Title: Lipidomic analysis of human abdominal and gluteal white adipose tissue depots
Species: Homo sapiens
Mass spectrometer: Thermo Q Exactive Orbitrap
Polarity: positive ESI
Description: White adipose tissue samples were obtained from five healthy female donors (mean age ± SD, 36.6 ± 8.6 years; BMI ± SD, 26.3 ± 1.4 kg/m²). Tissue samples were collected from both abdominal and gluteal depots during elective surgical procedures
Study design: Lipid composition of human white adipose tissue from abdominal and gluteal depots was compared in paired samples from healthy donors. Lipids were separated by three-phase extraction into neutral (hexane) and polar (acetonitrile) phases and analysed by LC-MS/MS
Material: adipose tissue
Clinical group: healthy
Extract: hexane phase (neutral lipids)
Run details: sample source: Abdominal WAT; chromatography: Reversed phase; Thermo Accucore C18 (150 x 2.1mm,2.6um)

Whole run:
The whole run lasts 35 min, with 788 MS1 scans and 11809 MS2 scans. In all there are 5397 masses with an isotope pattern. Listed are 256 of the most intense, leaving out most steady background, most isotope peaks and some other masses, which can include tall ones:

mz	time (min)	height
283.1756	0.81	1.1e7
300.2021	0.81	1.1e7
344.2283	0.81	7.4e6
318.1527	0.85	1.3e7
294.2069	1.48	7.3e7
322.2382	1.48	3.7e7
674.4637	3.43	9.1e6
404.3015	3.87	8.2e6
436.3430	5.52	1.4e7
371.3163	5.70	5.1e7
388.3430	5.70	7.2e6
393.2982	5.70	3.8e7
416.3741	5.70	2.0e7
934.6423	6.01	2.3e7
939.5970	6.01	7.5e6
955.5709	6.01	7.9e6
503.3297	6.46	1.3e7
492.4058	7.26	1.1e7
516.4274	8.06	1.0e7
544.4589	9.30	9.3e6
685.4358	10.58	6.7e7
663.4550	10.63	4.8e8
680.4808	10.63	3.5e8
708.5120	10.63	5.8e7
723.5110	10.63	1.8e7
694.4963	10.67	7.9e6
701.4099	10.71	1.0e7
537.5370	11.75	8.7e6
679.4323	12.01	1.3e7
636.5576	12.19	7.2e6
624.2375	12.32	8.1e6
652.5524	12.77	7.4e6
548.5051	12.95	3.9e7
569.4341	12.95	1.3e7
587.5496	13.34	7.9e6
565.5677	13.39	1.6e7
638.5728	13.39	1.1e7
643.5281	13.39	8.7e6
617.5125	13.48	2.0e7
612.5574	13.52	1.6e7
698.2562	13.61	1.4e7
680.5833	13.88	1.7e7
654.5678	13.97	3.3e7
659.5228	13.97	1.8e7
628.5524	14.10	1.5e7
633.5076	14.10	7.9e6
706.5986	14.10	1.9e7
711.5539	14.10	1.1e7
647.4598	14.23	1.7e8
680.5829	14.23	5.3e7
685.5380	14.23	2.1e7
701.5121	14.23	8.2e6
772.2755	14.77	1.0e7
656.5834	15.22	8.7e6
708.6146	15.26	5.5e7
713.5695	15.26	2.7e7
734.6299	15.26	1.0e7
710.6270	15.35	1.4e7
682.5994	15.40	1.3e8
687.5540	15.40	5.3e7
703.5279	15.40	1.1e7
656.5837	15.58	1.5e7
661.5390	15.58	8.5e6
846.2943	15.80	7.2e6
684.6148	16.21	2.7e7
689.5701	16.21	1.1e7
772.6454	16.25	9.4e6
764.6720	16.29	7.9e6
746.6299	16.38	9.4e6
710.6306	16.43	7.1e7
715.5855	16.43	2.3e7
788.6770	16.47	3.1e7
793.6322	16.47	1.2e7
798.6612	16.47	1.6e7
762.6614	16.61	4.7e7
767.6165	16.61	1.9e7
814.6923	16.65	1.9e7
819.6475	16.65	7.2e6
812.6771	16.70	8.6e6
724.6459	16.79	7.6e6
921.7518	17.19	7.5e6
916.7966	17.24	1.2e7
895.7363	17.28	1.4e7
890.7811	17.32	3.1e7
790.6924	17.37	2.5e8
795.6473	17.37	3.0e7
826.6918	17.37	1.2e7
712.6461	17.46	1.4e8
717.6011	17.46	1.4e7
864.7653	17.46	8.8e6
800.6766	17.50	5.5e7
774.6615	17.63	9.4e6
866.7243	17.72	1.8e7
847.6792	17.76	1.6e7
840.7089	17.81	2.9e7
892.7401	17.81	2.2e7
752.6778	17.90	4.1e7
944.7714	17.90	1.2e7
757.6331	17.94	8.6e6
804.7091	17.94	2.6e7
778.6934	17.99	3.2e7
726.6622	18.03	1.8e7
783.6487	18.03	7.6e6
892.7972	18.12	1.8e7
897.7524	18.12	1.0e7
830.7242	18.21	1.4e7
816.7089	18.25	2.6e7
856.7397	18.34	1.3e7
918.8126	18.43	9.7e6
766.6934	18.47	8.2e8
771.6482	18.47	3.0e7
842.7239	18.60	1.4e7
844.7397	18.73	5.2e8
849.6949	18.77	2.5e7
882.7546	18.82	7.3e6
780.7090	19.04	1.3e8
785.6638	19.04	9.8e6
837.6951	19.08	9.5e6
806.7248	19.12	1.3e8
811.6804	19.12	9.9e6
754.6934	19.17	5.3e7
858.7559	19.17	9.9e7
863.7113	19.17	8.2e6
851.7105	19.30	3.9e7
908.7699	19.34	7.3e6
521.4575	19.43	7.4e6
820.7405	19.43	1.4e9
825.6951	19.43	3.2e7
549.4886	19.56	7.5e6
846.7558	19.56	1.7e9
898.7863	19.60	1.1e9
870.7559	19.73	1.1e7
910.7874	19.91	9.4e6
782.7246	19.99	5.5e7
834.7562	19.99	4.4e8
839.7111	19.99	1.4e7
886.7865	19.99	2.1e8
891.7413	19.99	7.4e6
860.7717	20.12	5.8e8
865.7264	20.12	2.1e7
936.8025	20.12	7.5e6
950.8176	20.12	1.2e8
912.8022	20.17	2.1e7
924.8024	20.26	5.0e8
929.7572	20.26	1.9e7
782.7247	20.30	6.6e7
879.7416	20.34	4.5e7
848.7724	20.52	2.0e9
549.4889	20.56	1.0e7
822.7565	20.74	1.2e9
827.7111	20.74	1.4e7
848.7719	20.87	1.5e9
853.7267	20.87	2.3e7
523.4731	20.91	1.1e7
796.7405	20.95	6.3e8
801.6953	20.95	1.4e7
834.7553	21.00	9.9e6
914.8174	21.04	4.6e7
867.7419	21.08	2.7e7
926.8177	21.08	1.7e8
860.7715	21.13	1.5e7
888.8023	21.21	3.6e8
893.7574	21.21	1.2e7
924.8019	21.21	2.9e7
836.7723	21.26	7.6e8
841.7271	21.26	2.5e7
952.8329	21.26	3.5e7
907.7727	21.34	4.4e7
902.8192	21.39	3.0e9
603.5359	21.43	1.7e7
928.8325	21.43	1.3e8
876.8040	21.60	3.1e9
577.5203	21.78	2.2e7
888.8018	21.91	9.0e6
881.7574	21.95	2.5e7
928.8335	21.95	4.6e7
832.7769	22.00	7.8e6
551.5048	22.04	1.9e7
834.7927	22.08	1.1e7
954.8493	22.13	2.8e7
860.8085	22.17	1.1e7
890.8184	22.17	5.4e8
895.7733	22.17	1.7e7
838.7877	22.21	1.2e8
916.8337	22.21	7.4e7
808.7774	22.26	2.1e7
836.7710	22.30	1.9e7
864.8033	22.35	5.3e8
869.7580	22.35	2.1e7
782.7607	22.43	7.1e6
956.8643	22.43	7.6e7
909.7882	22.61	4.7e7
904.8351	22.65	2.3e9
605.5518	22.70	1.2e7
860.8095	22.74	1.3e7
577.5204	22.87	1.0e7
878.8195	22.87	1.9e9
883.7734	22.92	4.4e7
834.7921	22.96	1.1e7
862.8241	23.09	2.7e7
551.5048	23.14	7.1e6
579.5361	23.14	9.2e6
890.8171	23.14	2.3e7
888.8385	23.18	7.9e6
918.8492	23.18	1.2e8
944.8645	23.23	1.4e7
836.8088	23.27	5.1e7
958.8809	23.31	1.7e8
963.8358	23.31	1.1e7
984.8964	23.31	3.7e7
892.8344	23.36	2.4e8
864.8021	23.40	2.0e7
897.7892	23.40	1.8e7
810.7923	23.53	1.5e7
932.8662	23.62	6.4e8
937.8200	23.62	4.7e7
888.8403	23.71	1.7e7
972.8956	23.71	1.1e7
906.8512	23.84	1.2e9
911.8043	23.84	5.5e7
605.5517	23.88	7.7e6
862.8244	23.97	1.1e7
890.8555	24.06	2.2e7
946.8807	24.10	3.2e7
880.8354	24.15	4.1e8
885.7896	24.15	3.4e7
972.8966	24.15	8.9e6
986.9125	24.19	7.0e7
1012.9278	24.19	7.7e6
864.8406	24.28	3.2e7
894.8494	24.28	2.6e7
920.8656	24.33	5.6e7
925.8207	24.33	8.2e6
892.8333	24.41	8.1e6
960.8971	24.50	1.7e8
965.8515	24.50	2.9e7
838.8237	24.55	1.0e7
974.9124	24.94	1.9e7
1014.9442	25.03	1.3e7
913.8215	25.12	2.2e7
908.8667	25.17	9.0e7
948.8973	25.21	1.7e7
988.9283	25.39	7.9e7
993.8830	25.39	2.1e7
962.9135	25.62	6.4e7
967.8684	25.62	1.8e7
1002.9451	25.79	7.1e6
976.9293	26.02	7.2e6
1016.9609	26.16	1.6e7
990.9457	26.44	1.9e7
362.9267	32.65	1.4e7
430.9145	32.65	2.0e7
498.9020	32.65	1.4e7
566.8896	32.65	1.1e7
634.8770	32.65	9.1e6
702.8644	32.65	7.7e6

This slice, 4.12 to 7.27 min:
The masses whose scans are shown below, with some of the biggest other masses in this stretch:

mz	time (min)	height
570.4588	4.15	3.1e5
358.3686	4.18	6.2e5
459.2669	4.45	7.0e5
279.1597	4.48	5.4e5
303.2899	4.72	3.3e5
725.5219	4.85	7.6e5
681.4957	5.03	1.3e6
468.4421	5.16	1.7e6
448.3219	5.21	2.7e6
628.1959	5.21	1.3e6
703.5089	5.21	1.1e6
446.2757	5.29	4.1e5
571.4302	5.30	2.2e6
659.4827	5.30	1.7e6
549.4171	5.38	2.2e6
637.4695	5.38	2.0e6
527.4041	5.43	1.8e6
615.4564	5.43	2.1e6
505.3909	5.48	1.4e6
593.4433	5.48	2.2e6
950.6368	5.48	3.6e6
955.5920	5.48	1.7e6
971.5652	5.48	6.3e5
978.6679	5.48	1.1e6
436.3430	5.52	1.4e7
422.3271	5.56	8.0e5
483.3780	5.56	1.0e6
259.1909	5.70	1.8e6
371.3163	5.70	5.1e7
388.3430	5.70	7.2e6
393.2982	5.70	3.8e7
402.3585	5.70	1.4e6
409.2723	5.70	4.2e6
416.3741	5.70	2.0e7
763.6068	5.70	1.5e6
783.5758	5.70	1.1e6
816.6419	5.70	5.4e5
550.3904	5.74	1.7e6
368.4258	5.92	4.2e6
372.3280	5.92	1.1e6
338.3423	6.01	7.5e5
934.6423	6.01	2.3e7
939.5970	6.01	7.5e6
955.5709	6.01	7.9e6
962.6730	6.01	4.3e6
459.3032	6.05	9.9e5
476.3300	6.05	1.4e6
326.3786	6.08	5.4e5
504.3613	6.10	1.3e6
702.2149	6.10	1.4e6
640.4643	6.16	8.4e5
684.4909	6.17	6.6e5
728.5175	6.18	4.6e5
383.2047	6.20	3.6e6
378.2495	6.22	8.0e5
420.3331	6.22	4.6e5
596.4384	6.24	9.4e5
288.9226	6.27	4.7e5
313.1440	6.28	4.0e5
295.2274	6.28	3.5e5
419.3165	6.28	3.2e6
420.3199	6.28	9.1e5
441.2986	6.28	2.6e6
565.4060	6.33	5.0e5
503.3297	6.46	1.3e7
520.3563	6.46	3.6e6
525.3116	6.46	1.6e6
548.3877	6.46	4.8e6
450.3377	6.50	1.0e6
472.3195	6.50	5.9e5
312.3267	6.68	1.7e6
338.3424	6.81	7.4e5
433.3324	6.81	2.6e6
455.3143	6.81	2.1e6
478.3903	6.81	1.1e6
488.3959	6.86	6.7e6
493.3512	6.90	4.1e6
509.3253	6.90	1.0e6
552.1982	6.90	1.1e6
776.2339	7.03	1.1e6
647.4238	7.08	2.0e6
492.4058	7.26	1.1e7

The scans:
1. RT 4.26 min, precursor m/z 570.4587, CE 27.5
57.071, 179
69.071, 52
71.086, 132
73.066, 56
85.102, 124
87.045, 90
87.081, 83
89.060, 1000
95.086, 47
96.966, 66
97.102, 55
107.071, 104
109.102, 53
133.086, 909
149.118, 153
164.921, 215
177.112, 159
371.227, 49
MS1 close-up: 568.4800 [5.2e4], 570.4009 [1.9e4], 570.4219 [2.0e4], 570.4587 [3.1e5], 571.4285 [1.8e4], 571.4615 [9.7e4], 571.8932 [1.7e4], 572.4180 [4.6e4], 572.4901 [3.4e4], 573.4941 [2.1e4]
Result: C29H64NO9+; most likely C29H60O9 as [M+NH4]+. No structure assigned. Estimated probability 0.91.
Peak assignments:
57.071 C4H9+
69.071 C5H9+
71.086 C5H11+
73.066 C4H9O+
85.102 C6H13+
87.045 C4H7O2+
87.081 C5H11O+
89.060 C4H9O2+
95.086 C7H11+
97.102 C7H13+
107.071 C4H11O3+
109.102 C8H13+
133.086 C6H13O3+
177.112 C8H17O4+
Candidates for C29H60O9 [M+NH4]+, with the chance of each:
CCCCCCCCCCCCCOCCOCCOCCOCCOCCOCCOCCOCCO 12%
CCCCCCCCCCCC(C)OCCOCCOCCOCCOCCOCCOCCOCCO 10%
CCCCCCCCCCOCCOCCOCCOCCOCCOCCOCCOCCOC(C)C 5%
CC(C)CCCCCCCCCCOCCOCCOCCOCCOCCOCCOCCOCCO 3%
other 70%

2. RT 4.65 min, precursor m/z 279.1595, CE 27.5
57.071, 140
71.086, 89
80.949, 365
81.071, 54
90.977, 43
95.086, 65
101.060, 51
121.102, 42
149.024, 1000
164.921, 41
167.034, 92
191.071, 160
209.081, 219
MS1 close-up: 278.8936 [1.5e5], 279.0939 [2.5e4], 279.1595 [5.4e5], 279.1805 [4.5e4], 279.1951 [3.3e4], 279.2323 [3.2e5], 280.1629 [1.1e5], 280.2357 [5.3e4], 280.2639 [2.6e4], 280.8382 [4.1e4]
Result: C16H23O4+; most likely C16H22O4 as [M+H]+. No structure assigned. Estimated probability 0.96.
Peak assignments:
57.071 C4H9+
71.086 C5H11+
81.071 C6H9+ loss of C10H14O4
95.086 C7H11+ loss of C9H12O4
101.060 C5H9O2+ loss of C11H14O2
149.024 C8H5O3+ loss of C8H18O
167.034 C8H7O4+ loss of C8H16
191.071 C11H11O3+ loss of C5H12O
209.081 C11H13O4+ loss of C5H10
Candidates for C16H22O4 [M+H]+, with the chance of each:
2-O-pentan-2-yl 1-O-propyl benzene-1,2-dicarboxylate, CCCOC(=O)c1ccccc1C(=O)OC(C)CCC 6%
Dibutyl phthalate, CCCCOC(=O)c1ccccc1C(=O)OCCCC 4%
Diisobutyl phthalate, CC(C)COC(=O)c1ccccc1C(=O)OCC(C)C 3%
other 87%

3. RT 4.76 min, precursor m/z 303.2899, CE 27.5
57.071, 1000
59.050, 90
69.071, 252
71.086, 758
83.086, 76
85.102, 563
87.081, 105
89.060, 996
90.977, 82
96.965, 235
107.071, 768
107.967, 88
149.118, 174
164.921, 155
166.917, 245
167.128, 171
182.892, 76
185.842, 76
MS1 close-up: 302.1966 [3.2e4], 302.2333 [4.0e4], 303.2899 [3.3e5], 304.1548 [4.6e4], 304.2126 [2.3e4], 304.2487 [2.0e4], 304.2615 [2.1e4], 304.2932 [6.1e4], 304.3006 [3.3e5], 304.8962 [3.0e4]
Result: C18H39O3+; most likely C18H38O3 as [M+H]+. No structure assigned. Estimated probability 0.98.
Peak assignments:
57.071 C4H9+
59.050 C3H7O+
69.071 C5H9+
71.086 C5H11+
83.086 C6H11+
85.102 C6H13+
87.081 C5H11O+
107.071 C4H11O3+ loss of C14H28
Candidates for C18H38O3 [M+H]+, with the chance of each:
2-(2-tetradecoxyethoxy)ethanol, CCCCCCCCCCCCCCOCCOCCO 49%
other 51%

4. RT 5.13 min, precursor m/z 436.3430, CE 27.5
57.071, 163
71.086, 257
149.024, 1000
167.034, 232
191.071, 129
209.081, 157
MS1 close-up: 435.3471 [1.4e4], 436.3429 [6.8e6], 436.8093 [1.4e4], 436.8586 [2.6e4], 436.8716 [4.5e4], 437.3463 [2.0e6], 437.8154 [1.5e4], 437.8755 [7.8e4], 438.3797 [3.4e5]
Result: C26H46NO4+; most likely C26H42O4 as [M+NH4]+. No structure assigned. Estimated probability 0.90. Class: Benzene and substituted derivatives.
Peak assignments:
57.071 C4H9+
71.086 C5H11+
149.024 C8H5O3+
167.034 C8H7O4+
191.071 C11H11O3+
209.081 C11H13O4+
Candidates for C26H42O4 [M+NH4]+, with the chance of each:
Dinonyl phthalate, CCCCCCCCCOC(=O)c1ccccc1C(=O)OCCCCCCCCC 11%
Octyl decyl phthalate, CCCCCCCCCCOC(=O)c1ccccc1C(=O)OCCCCCCCC 5%
1-O-heptyl 2-O-undecyl benzene-1,2-dicarboxylate, CCCCCCCCCCCOC(=O)c1ccccc1C(=O)OCCCCCCC 4%
bis(2-ethylheptyl) benzene-1,2-dicarboxylate, CCCCCC(CC)COC(=O)c1ccccc1C(=O)OCC(CC)CCCCC 3%
other 77%

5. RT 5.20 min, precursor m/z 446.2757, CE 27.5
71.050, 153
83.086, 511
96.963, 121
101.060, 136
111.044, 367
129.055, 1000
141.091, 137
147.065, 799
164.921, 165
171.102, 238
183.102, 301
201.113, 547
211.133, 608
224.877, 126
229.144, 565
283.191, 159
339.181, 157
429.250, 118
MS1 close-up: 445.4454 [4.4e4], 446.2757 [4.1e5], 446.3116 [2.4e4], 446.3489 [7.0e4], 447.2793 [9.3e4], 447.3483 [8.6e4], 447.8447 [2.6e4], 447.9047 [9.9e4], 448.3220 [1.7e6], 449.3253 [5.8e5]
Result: C22H40NO8+; most likely C22H36O8 as [M+NH4]+. No structure assigned. Estimated probability 0.91.
Peak assignments:
71.050 C4H7O+
83.086 C6H11+
101.060 C5H9O2+
111.044 C6H7O2+
129.055 C6H9O3+
141.091 C8H13O2+
147.065 C6H11O4+
171.102 C9H15O3+
183.102 C10H15O3+
201.113 C10H17O4+
211.133 C12H19O3+
229.144 C12H21O4+
283.191 C16H27O4+ loss of C6H13NO4
429.250 C22H37O8+ loss of NH3
Candidates for C22H36O8 [M+NH4]+, with the chance of each:
O=C1CCCCC(=O)OCCCCOC(=O)CCCCC(=O)OCCCCCCO1 (in silico) 9%
CC1(C)COC(=O)CCCCC(=O)OCC(C)(C)COC(=O)CCCCC(=O)OC1 4%
O=C1CCCCCCC(=O)OCCCCOC(=O)CCCCC(=O)OCCCCO1 (in silico) 3%
other 84%

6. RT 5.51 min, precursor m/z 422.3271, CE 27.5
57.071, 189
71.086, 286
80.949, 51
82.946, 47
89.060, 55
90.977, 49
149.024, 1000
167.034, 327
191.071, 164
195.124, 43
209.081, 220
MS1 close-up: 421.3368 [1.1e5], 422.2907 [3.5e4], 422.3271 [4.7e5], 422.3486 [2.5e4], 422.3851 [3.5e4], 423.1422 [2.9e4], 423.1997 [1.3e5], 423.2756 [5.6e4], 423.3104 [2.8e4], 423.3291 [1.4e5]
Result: C25H44NO4+; most likely C25H40O4 as [M+NH4]+. No structure assigned. Estimated probability 0.98.
Peak assignments:
57.071 C4H9+
71.086 C5H11+
149.024 C8H5O3+
167.034 C8H7O4+
191.071 C11H11O3+
209.081 C11H13O4+
Candidates for C25H40O4 [M+NH4]+, with the chance of each:
1-O-propyl 4-O-tetradecyl benzene-1,4-dicarboxylate, CCCCCCCCCCCCCCOC(=O)c1ccc(C(=O)OCCC)cc1 19%
other 81%

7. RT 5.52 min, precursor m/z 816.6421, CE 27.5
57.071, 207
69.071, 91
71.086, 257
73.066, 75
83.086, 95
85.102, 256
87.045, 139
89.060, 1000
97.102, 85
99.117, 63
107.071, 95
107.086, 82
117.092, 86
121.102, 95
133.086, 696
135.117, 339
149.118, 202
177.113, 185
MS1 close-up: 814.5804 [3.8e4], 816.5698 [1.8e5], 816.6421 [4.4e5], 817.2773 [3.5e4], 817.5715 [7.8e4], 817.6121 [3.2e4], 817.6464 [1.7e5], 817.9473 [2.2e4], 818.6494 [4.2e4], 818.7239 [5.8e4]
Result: C42H90NO13+; most likely C42H86O13 as [M+NH4]+. No structure assigned. Estimated probability 0.94. Class: Organooxygen compounds.
Peak assignments:
57.071 C4H9+
69.071 C5H9+
71.086 C5H11+
73.066 C4H9O+
83.086 C6H11+
85.102 C6H13+
87.045 C4H7O2+
89.060 C4H9O2+
97.102 C7H13+
99.117 C7H15+
107.071 C4H11O3+
107.086 C8H11+
117.092 C6H13O2+
133.086 C6H13O3+
177.113 C8H17O4+
Candidates for C42H86O13 [M+NH4]+, with the chance of each:
CCCCCCCCCCCCCCCCCCOCCOCCOCCOCCOCCOCCOCCOCCOCCOCCOCCOCCO 49%
other 51%

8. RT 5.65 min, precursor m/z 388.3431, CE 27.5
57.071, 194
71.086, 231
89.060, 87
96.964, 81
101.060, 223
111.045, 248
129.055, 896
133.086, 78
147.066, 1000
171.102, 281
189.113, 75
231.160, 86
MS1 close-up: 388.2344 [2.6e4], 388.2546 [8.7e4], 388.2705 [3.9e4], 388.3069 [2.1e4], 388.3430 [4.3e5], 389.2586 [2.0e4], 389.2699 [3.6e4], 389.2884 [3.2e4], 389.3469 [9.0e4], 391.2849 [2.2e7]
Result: Ion formula C22H46NO4+; adduct and structure open. Estimated probability 1.00.
Peak assignments:
57.071 C4H9+
71.086 C5H11+
101.060 C5H9O2+
111.045 C6H7O2+
129.055 C6H9O3+
147.066 C6H11O4+
171.102 C9H15O3+
189.113 C9H17O4+ loss of C13H29N
231.160 C12H23O4+ loss of C10H23N

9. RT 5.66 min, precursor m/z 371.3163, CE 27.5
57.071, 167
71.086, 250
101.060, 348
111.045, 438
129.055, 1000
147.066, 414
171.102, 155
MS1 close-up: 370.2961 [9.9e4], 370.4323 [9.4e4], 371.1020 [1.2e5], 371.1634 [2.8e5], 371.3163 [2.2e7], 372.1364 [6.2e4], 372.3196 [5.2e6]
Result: Elutes with scan 8, and together they fit one molecule, C22H42O4, as [M+NH4]+ there and [M+H]+ here. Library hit: Di(2-ethylhexyl) adipate; C22H42O4; [M+H]+; C(CC)(CCCC)COC(=O)CCCCC(=O)OCC(CC)CCCC.
Peak assignments:
57.071 C4H9+ from *CCCC
71.086 C5H11+
101.060 C5H9O2+
111.045 C6H7O2+
129.055 C6H9O3+
147.066 C6H11O4+

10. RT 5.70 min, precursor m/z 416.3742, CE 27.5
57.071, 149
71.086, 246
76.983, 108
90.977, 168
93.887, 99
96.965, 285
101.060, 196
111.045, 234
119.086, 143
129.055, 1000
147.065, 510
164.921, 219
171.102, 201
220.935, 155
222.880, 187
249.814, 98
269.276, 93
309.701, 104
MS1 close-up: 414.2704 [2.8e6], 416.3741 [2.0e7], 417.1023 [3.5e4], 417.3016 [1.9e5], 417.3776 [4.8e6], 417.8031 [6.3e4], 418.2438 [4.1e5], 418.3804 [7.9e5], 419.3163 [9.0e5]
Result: C24H50NO4+; most likely C24H46O4 as [M+NH4]+. No structure assigned. Estimated probability 0.95.
Peak assignments:
57.071 C4H9+
71.086 C5H11+
101.060 C5H9O2+
111.045 C6H7O2+
119.086 C9H11+
129.055 C6H9O3+
147.065 C6H11O4+
171.102 C9H15O3+
Candidates for C24H46O4 [M+NH4]+, with the chance of each:
1-O-pentadecyl 6-O-propan-2-yl hexanedioate, CCCCCCCCCCCCCCCOC(=O)CCCCC(=O)OC(C)C 16%
bis(2-ethylheptyl) hexanedioate, CCCCCC(CC)COC(=O)CCCCC(=O)OCC(CC)CCCCC (in silico) 3%
other 81%

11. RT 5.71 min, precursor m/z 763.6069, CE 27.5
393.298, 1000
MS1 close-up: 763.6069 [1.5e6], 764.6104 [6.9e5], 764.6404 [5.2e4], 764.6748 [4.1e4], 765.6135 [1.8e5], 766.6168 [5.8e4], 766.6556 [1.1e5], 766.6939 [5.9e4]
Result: Comes out with scan 9, and the two masses fit one molecule, C22H42O4, as [M+H]+ there and [2M+Na]+ here. So this ion is probably C44H84NaO8+.
Peak assignments:
393.298 C22H42NaO4+

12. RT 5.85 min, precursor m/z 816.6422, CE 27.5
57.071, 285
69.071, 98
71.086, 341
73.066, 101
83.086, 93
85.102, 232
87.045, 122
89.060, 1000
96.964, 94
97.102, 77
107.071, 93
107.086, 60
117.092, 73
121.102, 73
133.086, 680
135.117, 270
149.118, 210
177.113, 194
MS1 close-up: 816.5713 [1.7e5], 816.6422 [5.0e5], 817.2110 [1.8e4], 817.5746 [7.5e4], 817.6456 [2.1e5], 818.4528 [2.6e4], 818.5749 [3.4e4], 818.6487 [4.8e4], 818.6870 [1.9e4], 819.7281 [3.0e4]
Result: C42H90NO13+; most likely C42H86O13 as [M+NH4]+. No structure assigned. Estimated probability 0.94.
Peak assignments:
57.071 C4H9+
69.071 C5H9+
71.086 C5H11+
73.066 C4H9O+
83.086 C6H11+
85.102 C6H13+
87.045 C4H7O2+
89.060 C4H9O2+
97.102 C7H13+
107.071 C4H11O3+
107.086 C8H11+
117.092 C6H13O2+
133.086 C6H13O3+
177.113 C8H17O4+
Candidates for C42H86O13 [M+NH4]+, with the chance of each:
CCCCCCCCCCCCCCCCCCOCCOCCOCCOCCOCCOCCOCCOCCOCCOCCOCCOCCO 49%
other 51%

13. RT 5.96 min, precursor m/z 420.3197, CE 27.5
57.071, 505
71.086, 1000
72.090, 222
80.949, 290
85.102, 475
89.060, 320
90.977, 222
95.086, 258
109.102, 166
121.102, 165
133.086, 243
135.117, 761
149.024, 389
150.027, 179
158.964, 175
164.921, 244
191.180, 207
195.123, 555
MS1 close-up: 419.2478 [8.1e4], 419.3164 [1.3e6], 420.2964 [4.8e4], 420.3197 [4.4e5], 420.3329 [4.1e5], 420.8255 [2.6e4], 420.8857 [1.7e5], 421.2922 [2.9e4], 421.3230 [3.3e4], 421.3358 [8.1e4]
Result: [M+H]+ of C26H42O4; a weak lead is Diisononyl phthalate, CC(C)CCCCCCOC(=O)c1ccccc1C(=O)OCCCCCCC(C)C or something close to it. What was isolated is the M+1 isotope of that ion. Estimated probability 0.52. The spectrum may be mixed.

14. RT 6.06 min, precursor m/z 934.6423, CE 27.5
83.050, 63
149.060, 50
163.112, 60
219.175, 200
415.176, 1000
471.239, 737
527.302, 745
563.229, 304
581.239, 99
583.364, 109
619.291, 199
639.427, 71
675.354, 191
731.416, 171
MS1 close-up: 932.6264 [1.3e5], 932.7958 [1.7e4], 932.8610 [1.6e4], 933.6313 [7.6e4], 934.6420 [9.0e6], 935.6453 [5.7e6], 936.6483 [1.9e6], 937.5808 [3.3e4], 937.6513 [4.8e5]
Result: Tentatively CC(C)(C)c1cc(CCC(=O)OCC(CO)(COC(=O)CCc2cc(C(C)(C)C)c(O)c(C(C)(C)C)c2)COC(=O)CCc2cc(C(C)(C)C)c(O)c(C(C)(C)C)c2)cc(C(C)(C)C)c1O (C56H84O10, [M+NH4]+). Estimated probability 0.70.
Peak assignments:
83.050 C5H7O+
149.060 C9H9O2+
163.112 C11H15O+
219.175 C15H23O+
415.176 C23H27O7+
471.239 C27H35O7+
527.302 C31H43O7+
581.239 C32H37O10+
583.364 C35H51O7+
639.427 C39H59O7+
Candidates for C56H84O10 [M+NH4]+, with the chance of each:
CC(C)(C)c1cc(CCC(=O)OCC(CO)(COC(=O)CCc2cc(C(C)(C)C)c(O)c(C(C)(C)C)c2)COC(=O)CCc2cc(C(C)(C)C)c(O)c(C(C)(C)C)c2)cc(C(C)(C)C)c1O 70%
other 30%

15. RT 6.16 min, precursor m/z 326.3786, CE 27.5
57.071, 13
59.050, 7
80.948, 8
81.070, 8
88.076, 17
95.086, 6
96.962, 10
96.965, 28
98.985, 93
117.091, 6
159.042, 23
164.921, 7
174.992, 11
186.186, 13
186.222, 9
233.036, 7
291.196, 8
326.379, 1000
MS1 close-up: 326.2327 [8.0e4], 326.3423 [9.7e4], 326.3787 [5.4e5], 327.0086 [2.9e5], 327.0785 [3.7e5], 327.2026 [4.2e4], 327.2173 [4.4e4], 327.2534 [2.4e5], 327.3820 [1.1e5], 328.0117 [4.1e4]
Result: Best ion formula, uncertain: C22H48N+.

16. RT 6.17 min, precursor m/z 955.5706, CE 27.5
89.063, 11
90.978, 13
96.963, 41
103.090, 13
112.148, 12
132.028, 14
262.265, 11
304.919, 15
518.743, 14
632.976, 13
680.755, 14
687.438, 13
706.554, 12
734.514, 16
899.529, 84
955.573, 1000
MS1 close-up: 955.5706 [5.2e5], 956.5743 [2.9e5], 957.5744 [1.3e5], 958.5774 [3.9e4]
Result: Elutes with scan 14, and the two masses fit one molecule, C56H84O10, as [M+NH4]+ there and [M+K]+ here. That would make the ion C56H84KO10+.

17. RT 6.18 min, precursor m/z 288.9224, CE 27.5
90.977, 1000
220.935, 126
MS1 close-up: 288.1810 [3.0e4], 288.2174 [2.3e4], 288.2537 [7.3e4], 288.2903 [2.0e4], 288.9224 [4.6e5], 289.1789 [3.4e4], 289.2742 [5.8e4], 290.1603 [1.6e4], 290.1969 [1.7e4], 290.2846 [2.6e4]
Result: Reads as inorganic or metal-containing ion. Estimated probability 0.80.

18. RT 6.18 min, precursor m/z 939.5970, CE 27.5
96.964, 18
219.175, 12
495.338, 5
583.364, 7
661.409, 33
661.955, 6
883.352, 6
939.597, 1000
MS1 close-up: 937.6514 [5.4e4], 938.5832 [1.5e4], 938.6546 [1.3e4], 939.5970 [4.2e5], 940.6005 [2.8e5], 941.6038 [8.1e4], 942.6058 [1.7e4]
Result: Comes out with scan 14, and the two masses fit one molecule, C56H84O10, as [M+NH4]+ there and [M+Na]+ here. The ion is then C56H84NaO10+.
Peak assignments:
219.175 C15H23O+
661.409 C39H58NaO7+
939.597 C56H84NaO10+ precursor
Candidates for C56H84O10 [M+Na]+, with the chance of each:
CC(C)(C)c1cc(CCC(=O)OCC(CO)(COC(=O)CCc2cc(C(C)(C)C)c(O)c(C(C)(C)C)c2)COC(=O)CCc2cc(C(C)(C)C)c(O)c(C(C)(C)C)c2)cc(C(C)(C)C)c1O 45%
other 55%

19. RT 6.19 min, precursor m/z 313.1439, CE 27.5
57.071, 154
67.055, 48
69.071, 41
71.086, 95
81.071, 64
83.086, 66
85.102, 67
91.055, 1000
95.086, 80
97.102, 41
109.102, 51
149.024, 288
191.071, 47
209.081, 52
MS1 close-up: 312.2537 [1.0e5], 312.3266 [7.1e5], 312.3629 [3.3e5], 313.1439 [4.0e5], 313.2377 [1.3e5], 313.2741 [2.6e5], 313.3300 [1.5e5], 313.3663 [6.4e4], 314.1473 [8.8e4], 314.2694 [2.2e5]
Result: Likely Benzyl butyl phthalate, CCCCOC(=O)c1ccccc1C(=O)OCc1ccccc1 or a close isomer (C19H20O4, [M+H]+). Estimated probability 0.88. The spectrum may be mixed.
Peak assignments:
57.071 C4H9+
67.055 C5H7+
69.071 C5H9+
71.086 C5H11+
81.071 C6H9+
83.086 C6H11+
85.102 C6H13+
91.055 C7H7+
95.086 C7H11+
97.102 C7H13+
109.102 C8H13+
149.024 C8H5O3+ loss of C11H16O
191.071 C11H11O3+ loss of C8H10O
209.081 C11H13O4+ loss of C8H8

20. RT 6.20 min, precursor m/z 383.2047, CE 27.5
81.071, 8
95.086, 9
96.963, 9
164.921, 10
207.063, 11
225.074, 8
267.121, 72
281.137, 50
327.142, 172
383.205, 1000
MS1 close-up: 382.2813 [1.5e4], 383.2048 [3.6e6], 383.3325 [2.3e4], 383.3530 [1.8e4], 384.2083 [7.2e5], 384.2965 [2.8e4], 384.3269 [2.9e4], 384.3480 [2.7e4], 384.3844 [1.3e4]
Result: Ion formula C18H32NaO7+; adduct and structure open.

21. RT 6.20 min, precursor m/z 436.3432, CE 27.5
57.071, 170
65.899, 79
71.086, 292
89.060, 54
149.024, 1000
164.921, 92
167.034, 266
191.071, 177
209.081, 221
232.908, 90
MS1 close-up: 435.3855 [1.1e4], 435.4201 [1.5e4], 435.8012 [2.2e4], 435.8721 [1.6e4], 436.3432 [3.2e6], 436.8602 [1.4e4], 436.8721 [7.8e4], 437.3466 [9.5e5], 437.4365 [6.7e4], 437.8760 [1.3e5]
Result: [M+NH4]+ of C26H42O4; a weak lead is Diisononyl phthalate, CC(C)CCCCCCOC(=O)c1ccccc1C(=O)OCCCCCCC(C)C or something close to it. Estimated probability 0.68. Class: Benzene and substituted derivatives.
Peak assignments:
57.071 C4H9+
71.086 C5H11+
149.024 C8H5O3+
167.034 C8H7O4+
191.071 C11H11O3+
209.081 C11H13O4+
Candidates for C26H42O4 [M+NH4]+, with the chance of each:
Diisononyl phthalate, CC(C)CCCCCCOC(=O)c1ccccc1C(=O)OCCCCCCC(C)C 27%
3-O-pentadecyl 1-O-propyl benzene-1,3-dicarboxylate, CCCCCCCCCCCCCCCOC(=O)c1cccc(C(=O)OCCC)c1 3%
Dinonyl phthalate, CCCCCCCCCOC(=O)c1ccccc1C(=O)OCCCCCCCCC 3%
Octyl decyl phthalate, CCCCCCCCCCOC(=O)c1ccccc1C(=O)OCCCCCCCC 3%
other 64%

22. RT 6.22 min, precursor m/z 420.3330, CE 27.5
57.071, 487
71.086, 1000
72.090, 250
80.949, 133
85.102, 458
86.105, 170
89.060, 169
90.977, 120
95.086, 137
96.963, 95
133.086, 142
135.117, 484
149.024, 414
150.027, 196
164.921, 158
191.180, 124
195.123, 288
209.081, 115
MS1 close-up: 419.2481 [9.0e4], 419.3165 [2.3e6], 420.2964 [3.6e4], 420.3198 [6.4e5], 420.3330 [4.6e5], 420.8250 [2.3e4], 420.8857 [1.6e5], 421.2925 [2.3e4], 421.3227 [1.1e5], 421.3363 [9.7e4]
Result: Tentatively Triethylene glycol bis(2-ethylhexanoate), CCCCC(CC)C(=O)OCCOCCOCCOC(=O)C(CC)CCCC (C22H42O6, [M+NH4]+). This spectrum alone may not be enough to confirm it. Estimated probability 0.60. The spectrum may be mixed.
Peak assignments:
57.071 C4H9+
71.086 C5H11+
85.102 C6H13+
95.086 C7H11+
191.180 C14H23+
195.123 C8H19O5+
Candidates for C22H42O6 [M+NH4]+, with the chance of each:
Triethylene glycol bis(2-ethylhexanoate), CCCCC(CC)C(=O)OCCOCCOCCOC(=O)C(CC)CCCC 60%
other 40%

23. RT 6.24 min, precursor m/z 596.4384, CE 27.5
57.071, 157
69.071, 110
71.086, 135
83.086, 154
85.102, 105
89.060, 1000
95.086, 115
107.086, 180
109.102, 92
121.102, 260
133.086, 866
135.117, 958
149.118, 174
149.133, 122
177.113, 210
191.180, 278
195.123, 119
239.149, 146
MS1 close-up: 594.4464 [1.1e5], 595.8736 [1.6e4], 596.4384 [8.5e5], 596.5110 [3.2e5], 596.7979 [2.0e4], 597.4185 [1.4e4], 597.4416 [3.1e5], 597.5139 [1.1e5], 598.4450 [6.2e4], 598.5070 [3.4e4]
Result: Best ion formula, uncertain: C30H62NO10+. Estimated probability 0.52.
Peak assignments:
57.071 C4H9+
69.071 C5H9+
71.086 C5H11+
83.086 C6H11+
85.102 C6H13+
89.060 C4H9O2+
95.086 C7H11+
107.086 C8H11+
109.102 C8H13+
133.086 C6H13O3+
177.113 C8H17O4+
191.180 C14H23+
195.123 C8H19O5+
239.149 C10H23O6+

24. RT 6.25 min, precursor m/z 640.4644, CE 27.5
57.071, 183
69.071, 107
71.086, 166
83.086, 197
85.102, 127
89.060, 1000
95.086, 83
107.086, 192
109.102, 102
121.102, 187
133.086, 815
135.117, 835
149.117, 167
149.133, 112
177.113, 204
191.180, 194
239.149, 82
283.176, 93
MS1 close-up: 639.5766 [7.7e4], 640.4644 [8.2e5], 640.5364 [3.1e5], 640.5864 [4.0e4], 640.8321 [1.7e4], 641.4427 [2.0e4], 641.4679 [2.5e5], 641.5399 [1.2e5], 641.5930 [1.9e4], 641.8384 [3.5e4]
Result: Best ion formula, uncertain: C32H66NO11+. This spectrum alone may not be enough to confirm it. Estimated probability 0.79.
Peak assignments:
57.071 C4H9+
69.071 C5H9+
71.086 C5H11+
83.086 C6H11+
85.102 C6H13+
89.060 C4H9O2+
95.086 C7H11+
107.086 C8H11+
109.102 C8H13+
133.086 C6H13O3+
177.113 C8H17O4+
191.180 C14H23+
239.149 C10H23O6+
283.176 C12H27O7+

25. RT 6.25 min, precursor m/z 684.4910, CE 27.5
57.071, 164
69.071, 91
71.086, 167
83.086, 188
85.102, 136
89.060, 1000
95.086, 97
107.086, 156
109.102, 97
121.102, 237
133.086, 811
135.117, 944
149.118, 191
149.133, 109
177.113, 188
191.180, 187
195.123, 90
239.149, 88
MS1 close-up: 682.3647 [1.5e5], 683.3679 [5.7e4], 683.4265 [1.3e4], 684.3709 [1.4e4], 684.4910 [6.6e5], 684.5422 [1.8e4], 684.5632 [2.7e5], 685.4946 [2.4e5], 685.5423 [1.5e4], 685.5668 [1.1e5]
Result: C34H70NO12+; most likely C34H66O12 as [M+NH4]+. No structure assigned. Estimated probability 0.70.
Peak assignments:
57.071 C4H9+
69.071 C5H9+
71.086 C5H11+
83.086 C6H11+
85.102 C6H13+
89.060 C4H9O2+
95.086 C7H11+
107.086 C8H11+
109.102 C8H13+
133.086 C6H13O3+
177.113 C8H17O4+
191.180 C14H23+
195.123 C8H19O5+
Candidates for C34H66O12 [M+NH4]+, with the chance of each:
CC(C)CC(C)(C#CC(C)(CC(C)C)OCCOCCOCCOCCOCCO)OCCOCCOCCOCCOCCO 35%
other 65%

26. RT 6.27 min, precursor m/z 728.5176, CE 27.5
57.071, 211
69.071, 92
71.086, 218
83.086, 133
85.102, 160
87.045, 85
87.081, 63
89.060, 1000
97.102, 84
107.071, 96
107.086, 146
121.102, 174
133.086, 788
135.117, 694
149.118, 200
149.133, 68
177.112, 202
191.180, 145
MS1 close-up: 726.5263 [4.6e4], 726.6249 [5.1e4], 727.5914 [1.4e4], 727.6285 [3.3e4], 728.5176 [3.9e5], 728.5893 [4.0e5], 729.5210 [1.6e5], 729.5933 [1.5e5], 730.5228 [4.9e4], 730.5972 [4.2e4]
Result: Best ion formula, uncertain: C36H74NO13+. This spectrum alone may not be enough to confirm it. Estimated probability 0.81. The spectrum may be mixed.
Peak assignments:
57.071 C4H9+
69.071 C5H9+
71.086 C5H11+
83.086 C6H11+
85.102 C6H13+
87.045 C4H7O2+
87.081 C5H11O+
89.060 C4H9O2+
97.102 C7H13+
107.071 C4H11O3+
107.086 C8H11+
133.086 C6H13O3+
177.112 C8H17O4+
191.180 C14H23+
Candidates for C36H70O13 [M+NH4]+, with the chance of each:
CCCCCCCCCC(=O)OCCOCCOCCOCCOCCOCCOCCOCCOCCOCCOC(=O)CCCCC 12%
CCCCC(CC)C(=O)OCCOCCOCCOCCOCCOCCOCCOCCOCCOCCOC(=O)C(CC)CCCC 8%
CCCCCCCC(=O)OCCOCCOCCOCCOCCOCCOCCOCCOCCOCCOC(=O)C(CC)CCCC 4%
other 76%

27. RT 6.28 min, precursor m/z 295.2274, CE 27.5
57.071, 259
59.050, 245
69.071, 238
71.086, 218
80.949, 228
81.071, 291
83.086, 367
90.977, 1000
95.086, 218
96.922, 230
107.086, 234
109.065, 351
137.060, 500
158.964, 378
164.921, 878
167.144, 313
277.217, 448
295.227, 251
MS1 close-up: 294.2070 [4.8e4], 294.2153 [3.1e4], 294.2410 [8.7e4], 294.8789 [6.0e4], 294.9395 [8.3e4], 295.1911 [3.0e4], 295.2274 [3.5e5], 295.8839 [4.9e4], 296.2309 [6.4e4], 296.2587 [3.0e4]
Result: Ion formula C18H31O3+; adduct and structure open. Estimated probability 0.99.
Peak assignments:
57.071 C4H9+
59.050 C3H7O+
69.071 C5H9+
71.086 C5H11+
81.071 C6H9+
83.086 C6H11+
95.086 C7H11+
107.086 C8H11+ loss of C10H20O3
109.065 C7H9O+ loss of C11H22O2
137.060 C8H9O2+ loss of C10H22O
167.144 C11H19O+ loss of C7H12O2
277.217 C18H29O2+ loss of H2O
295.227 C18H31O3+ precursor

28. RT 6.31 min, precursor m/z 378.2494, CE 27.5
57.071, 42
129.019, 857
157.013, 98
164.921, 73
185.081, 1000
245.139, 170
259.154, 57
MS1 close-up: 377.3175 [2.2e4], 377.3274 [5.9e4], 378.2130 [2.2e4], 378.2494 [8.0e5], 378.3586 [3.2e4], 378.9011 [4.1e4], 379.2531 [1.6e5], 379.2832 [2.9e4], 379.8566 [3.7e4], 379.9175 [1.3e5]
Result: [M+NH4]+ of C18H32O7, probably Tributyl citrate, CCCCOC(=O)CC(O)(CC(=O)OCCCC)C(=O)OCCCC. Estimated probability 0.72.
Peak assignments:
57.071 C4H9+ from *CCCC
129.019 C5H5O4+
157.013 C6H5O5+
185.081 C9H13O4+
245.139 C12H21O5+ from *C(O)(CC(=O)OCCCC)C(=O)OCCCC
259.154 C13H23O5+ loss of C5H13NO2
Candidates for C18H32O7 [M+NH4]+, with the chance of each:
Tributyl citrate, CCCCOC(=O)CC(O)(CC(=O)OCCCC)C(=O)OCCCC 72%
tris(2-methylpropyl) 2-hydroxypropane-1,2,3-tricarboxylate, CC(C)COC(=O)CC(O)(CC(=O)OCC(C)C)C(=O)OCC(C)C 5%
dibutyl 2-(1-butylperoxyethenyl)-2-hydroxybutanedioate, C=C(OOCCCC)C(O)(CC(=O)OCCCC)C(=O)OCCCC 3%
other 20%

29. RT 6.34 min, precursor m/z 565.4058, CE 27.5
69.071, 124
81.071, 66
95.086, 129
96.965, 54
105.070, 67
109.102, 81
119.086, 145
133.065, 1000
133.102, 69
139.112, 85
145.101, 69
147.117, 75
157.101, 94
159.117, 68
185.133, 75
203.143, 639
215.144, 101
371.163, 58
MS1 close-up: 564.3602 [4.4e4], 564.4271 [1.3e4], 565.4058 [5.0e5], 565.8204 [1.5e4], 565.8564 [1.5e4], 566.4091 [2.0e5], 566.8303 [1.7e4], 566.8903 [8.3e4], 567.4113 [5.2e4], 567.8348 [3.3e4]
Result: Neutral formula C40H52O2 ([M+H]+); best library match Canthaxanthin (Euglenanone), SMILES CC(C=CC=C(C)C=CC1=C(C)C(=O)CCC1(C)C)=CC=CC=C(C)C=CC=C(C)C=CC1=C(C)C(=O)CCC1(C)C.
Peak assignments:
69.071 C5H9+
81.071 C6H9+
95.086 C7H11+
105.070 C8H9+
109.102 C8H13+
119.086 C9H11+
133.065 C9H9O+
133.102 C10H13+
139.112 C9H15O+ from *C1=C(C)C(=O)CCC1(C)C
145.101 C11H13+
147.117 C11H15+
157.101 C12H13+
159.117 C12H15+
185.133 C14H17+
203.143 C14H19O+ from *C=C(C)C=CC1=C(C)C(=O)CCC1(C)C
215.144 C15H19O+

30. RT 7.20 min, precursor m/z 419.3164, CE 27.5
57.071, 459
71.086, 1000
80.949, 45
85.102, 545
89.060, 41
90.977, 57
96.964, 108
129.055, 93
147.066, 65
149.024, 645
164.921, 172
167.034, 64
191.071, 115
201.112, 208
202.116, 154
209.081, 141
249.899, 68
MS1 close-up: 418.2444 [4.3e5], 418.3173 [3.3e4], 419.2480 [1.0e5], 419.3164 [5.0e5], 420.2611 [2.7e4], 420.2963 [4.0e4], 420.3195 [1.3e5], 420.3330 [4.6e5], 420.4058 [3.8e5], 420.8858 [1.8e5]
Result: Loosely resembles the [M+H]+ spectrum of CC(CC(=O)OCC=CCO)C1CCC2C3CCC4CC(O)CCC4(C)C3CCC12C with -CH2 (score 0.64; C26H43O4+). Candidate ion formulas, none certain: C26H43O4+, score 0.84. If right, neutral C26H42O4, [M+H]+. If C26H43O4+: assigned ions: 209.081 C11H13O4+, 201.112 C10H17O4+, 191.071 C11H11O3+, 167.034 C8H7O4+, 149.024 C8H5O3+, 147.066 C6H11O4+, 129.055 C6H9O3+, 85.102 C6H13+, 71.086 C5H11+, 57.071 C4H9+.

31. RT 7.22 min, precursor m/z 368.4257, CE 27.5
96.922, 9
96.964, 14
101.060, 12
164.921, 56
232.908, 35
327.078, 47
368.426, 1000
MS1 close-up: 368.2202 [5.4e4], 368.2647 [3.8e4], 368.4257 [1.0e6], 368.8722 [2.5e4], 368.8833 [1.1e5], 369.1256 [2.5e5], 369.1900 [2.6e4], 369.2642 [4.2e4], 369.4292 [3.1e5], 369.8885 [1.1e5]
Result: Best ion formula, uncertain: C25H54N+.

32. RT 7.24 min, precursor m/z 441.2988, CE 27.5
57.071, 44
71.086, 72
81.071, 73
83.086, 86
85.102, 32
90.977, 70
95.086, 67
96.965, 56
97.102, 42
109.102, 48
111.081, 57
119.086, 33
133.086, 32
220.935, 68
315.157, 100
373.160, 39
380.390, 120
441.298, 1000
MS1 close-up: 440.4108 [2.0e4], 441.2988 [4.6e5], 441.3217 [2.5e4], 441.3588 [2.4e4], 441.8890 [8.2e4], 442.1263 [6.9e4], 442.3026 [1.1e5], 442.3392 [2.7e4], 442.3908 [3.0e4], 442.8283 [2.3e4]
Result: Ion formula C26H42NaO4+; adduct and structure open. A better scan would help confirm this. Estimated probability 0.96.
Peak assignments:
57.071 C4H9+
71.086 C5H11+
81.071 C6H9+
83.086 C6H11+
85.102 C6H13+
95.086 C7H11+
97.102 C7H13+
109.102 C8H13+
111.081 C7H11O+
119.086 C9H11+
315.157 C17H24NaO4+ loss of C9H18
441.298 C26H42NaO4+ precursor

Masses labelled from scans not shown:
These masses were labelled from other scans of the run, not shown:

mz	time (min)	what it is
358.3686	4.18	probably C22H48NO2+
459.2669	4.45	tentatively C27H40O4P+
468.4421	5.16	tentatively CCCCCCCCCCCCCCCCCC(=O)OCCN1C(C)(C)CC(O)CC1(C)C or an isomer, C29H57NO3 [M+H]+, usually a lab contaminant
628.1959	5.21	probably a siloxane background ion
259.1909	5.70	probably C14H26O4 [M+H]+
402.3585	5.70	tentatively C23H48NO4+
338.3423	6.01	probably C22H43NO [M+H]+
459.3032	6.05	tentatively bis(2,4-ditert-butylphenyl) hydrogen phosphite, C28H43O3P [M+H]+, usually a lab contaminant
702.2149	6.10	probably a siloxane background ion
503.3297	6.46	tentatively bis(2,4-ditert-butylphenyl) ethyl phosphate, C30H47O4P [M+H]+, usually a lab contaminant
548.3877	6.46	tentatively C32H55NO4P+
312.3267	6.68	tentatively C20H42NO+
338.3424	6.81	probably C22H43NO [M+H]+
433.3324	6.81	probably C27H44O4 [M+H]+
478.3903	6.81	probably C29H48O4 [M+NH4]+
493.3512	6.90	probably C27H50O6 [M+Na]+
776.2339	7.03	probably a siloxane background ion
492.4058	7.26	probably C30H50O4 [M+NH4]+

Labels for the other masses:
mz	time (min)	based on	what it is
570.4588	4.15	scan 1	probably C29H60O9 [M+NH4]+
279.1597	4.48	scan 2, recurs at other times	probably C16H22O4 [M+H]+ (perhaps background, or a peak's tail)
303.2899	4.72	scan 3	probably C18H38O3 [M+H]+
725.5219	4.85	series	probably a PEG-type polymer or detergent, one of a series 44.026 Da apart in neutral mass
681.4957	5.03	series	probably a PEG-type polymer or detergent, one of a series 44.026 Da apart in neutral mass
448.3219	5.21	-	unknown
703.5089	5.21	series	probably a PEG-type polymer or detergent, one of a series 44.026 Da apart in neutral mass
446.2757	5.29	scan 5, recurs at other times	probably C22H36O8 [M+NH4]+ (perhaps background, or a peak's tail)
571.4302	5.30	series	probably a PEG-type polymer or detergent, one of a series 44.026 Da apart in neutral mass
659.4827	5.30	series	probably a PEG-type polymer or detergent, one of a series 44.026 Da apart in neutral mass
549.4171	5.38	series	probably a PEG-type polymer or detergent, one of a series 44.026 Da apart in neutral mass
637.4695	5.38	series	probably a PEG-type polymer or detergent, one of a series 44.026 Da apart in neutral mass
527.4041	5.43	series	probably a PEG-type polymer or detergent, one of a series 44.026 Da apart in neutral mass
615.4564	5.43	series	probably a PEG-type polymer or detergent, one of a series 44.026 Da apart in neutral mass
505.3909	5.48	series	probably a PEG-type polymer or detergent, one of a series 44.026 Da apart in neutral mass
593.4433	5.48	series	probably a PEG-type polymer or detergent, one of a series 44.026 Da apart in neutral mass
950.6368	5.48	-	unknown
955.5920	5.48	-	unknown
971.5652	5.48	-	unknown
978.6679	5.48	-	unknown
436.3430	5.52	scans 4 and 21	tentatively Diisononyl phthalate or an isomer, C26H42O4 [M+NH4]+, usually a lab contaminant
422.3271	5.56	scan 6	probably C25H40O4 [M+NH4]+
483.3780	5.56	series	probably a PEG-type polymer or detergent, one of a series 44.026 Da apart in neutral mass
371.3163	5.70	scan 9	putatively Di(2-ethylhexyl) adipate, C22H42O4 [M+H]+, usually a lab contaminant
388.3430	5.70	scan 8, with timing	probably [M+NH4]+ of the molecule that gives 371.3163 (putatively Di(2-ethylhexyl) adipate), usually a lab contaminant
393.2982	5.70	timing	probably [M+Na]+ of the molecule that gives 371.3163 (putatively Di(2-ethylhexyl) adipate), usually a lab contaminant
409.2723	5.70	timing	probably [M+K]+ of the molecule that gives 371.3163 (putatively Di(2-ethylhexyl) adipate), usually a lab contaminant
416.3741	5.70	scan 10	probably C24H46O4 [M+NH4]+
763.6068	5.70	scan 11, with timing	probably [2M+Na]+ of the molecule that gives 371.3163 (putatively Di(2-ethylhexyl) adipate), usually a lab contaminant
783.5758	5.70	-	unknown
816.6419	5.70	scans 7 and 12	probably C42H86O13 [M+NH4]+
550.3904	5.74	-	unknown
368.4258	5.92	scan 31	tentatively C25H54N+
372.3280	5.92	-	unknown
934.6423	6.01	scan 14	tentatively CC(C)(C)c1cc(CCC(=O)OCC(CO)(COC(=O)CCc2cc(C(C)(C)C)c(O)c(C(C)(C)C)c2)COC(=O)CCc2cc(C(C)(C)C)c(O)c(C(C)(C)C)c2)cc(C(C)(C)C)c1O, C56H84O10 [M+NH4]+, usually a lab contaminant
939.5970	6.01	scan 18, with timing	probably [M+Na]+ of the molecule that gives 934.6423 (C56H84O10), usually a lab contaminant
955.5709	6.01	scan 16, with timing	probably [M+K]+ of the molecule that gives 934.6423 (C56H84O10), usually a lab contaminant
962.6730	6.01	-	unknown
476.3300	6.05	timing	probably [M+NH4]+ of the molecule that gives 459.3032 (C28H43O3P), usually a lab contaminant
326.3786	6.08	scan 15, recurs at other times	tentatively C22H48N+ (perhaps background, or a peak's tail)
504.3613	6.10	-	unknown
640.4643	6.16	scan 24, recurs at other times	tentatively C32H66NO11+ (perhaps background, or a peak's tail)
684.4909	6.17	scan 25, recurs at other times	probably C34H66O12 [M+NH4]+ (perhaps background, or a peak's tail)
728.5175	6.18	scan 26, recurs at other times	tentatively C36H74NO13+ (the spectrum may be mixed) (perhaps background, or a peak's tail)
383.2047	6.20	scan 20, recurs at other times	probably C18H32NaO7+ (perhaps background, or a peak's tail)
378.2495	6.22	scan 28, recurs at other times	likely Tributyl citrate, C18H32O7 [M+NH4]+, usually a lab contaminant (perhaps background, or a peak's tail)
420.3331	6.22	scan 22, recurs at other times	tentatively Triethylene glycol bis(2-ethylhexanoate), C22H42O6 [M+NH4]+ (the spectrum may be mixed), usually a lab contaminant (perhaps background, or a peak's tail)
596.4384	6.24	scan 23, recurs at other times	tentatively C30H62NO10+ (perhaps background, or a peak's tail)
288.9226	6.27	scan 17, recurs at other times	probably an inorganic or metal-containing ion (perhaps background, or a peak's tail)
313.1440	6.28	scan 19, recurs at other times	likely Benzyl butyl phthalate or an isomer, C19H20O4 [M+H]+ (the spectrum may be mixed), usually a lab contaminant (perhaps background, or a peak's tail)
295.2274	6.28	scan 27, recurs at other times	C18H31O3+ (perhaps background, or a peak's tail)
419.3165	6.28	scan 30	unknown
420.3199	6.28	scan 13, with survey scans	probably an isotope peak of 419.3165
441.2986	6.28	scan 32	probably C26H42NaO4+
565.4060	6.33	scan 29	putatively Canthaxanthin (Euglenanone), C40H52O2 [M+H]+
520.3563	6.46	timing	probably [M+NH4]+ of the molecule that gives 503.3297 (tentatively bis(2,4-ditert-butylphenyl) ethyl phosphate), usually a lab contaminant
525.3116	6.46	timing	probably [M+Na]+ of the molecule that gives 503.3297 (tentatively bis(2,4-ditert-butylphenyl) ethyl phosphate), usually a lab contaminant
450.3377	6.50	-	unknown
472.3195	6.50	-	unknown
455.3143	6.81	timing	probably [M+Na]+ of the molecule that gives 433.3324 (C27H44O4)
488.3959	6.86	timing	probably [M+NH4]+ of the molecule that gives 493.3512 (C27H50O6)
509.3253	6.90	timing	probably [M+K]+ of the molecule that gives 493.3512 (C27H50O6)
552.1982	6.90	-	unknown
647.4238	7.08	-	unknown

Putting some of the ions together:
- At 5.70 min, 5 masses probably come from one molecule, putatively Di(2-ethylhexyl) adipate (C22H42O4), usually a lab contaminant: 371.3163 [M+H]+, 393.2982 [M+Na]+, 388.3430 [M+NH4]+, 409.2723 [M+K]+ and 763.6068 [2M+Na]+.
- At 6.01 min, 3 masses probably come from one molecule, tentatively CC(C)(C)c1cc(CCC(=O)OCC(CO)(COC(=O)CCc2cc(C(C)(C)C)c(O)c(C(C)(C)C)c2)COC(=O)CCc2cc(C(C)(C)C)c(O)c(C(C)(C)C)c2)cc(C(C)(C)C)c1O (C56H84O10), usually a lab contaminant: 934.6423 [M+NH4]+, 939.5970 [M+Na]+ and 955.5709 [M+K]+.
- At 6.05 min, 2 masses probably come from one molecule, tentatively bis(2,4-ditert-butylphenyl) hydrogen phosphite (C28H43O3P), usually a lab contaminant: 459.3032 [M+H]+ and 476.3300 [M+NH4]+.
- At 6.46 min, 3 masses probably come from one molecule, tentatively bis(2,4-ditert-butylphenyl) ethyl phosphate (C30H47O4P), usually a lab contaminant: 503.3297 [M+H]+, 525.3116 [M+Na]+ and 520.3563 [M+NH4]+.
- At 6.81 min, 2 masses probably come from one molecule, C27H44O4: 433.3324 [M+H]+ and 455.3143 [M+Na]+.
- At 6.90 min, 3 masses probably come from one molecule, C27H50O6: 493.3512 [M+Na]+, 488.3959 [M+NH4]+ and 509.3253 [M+K]+.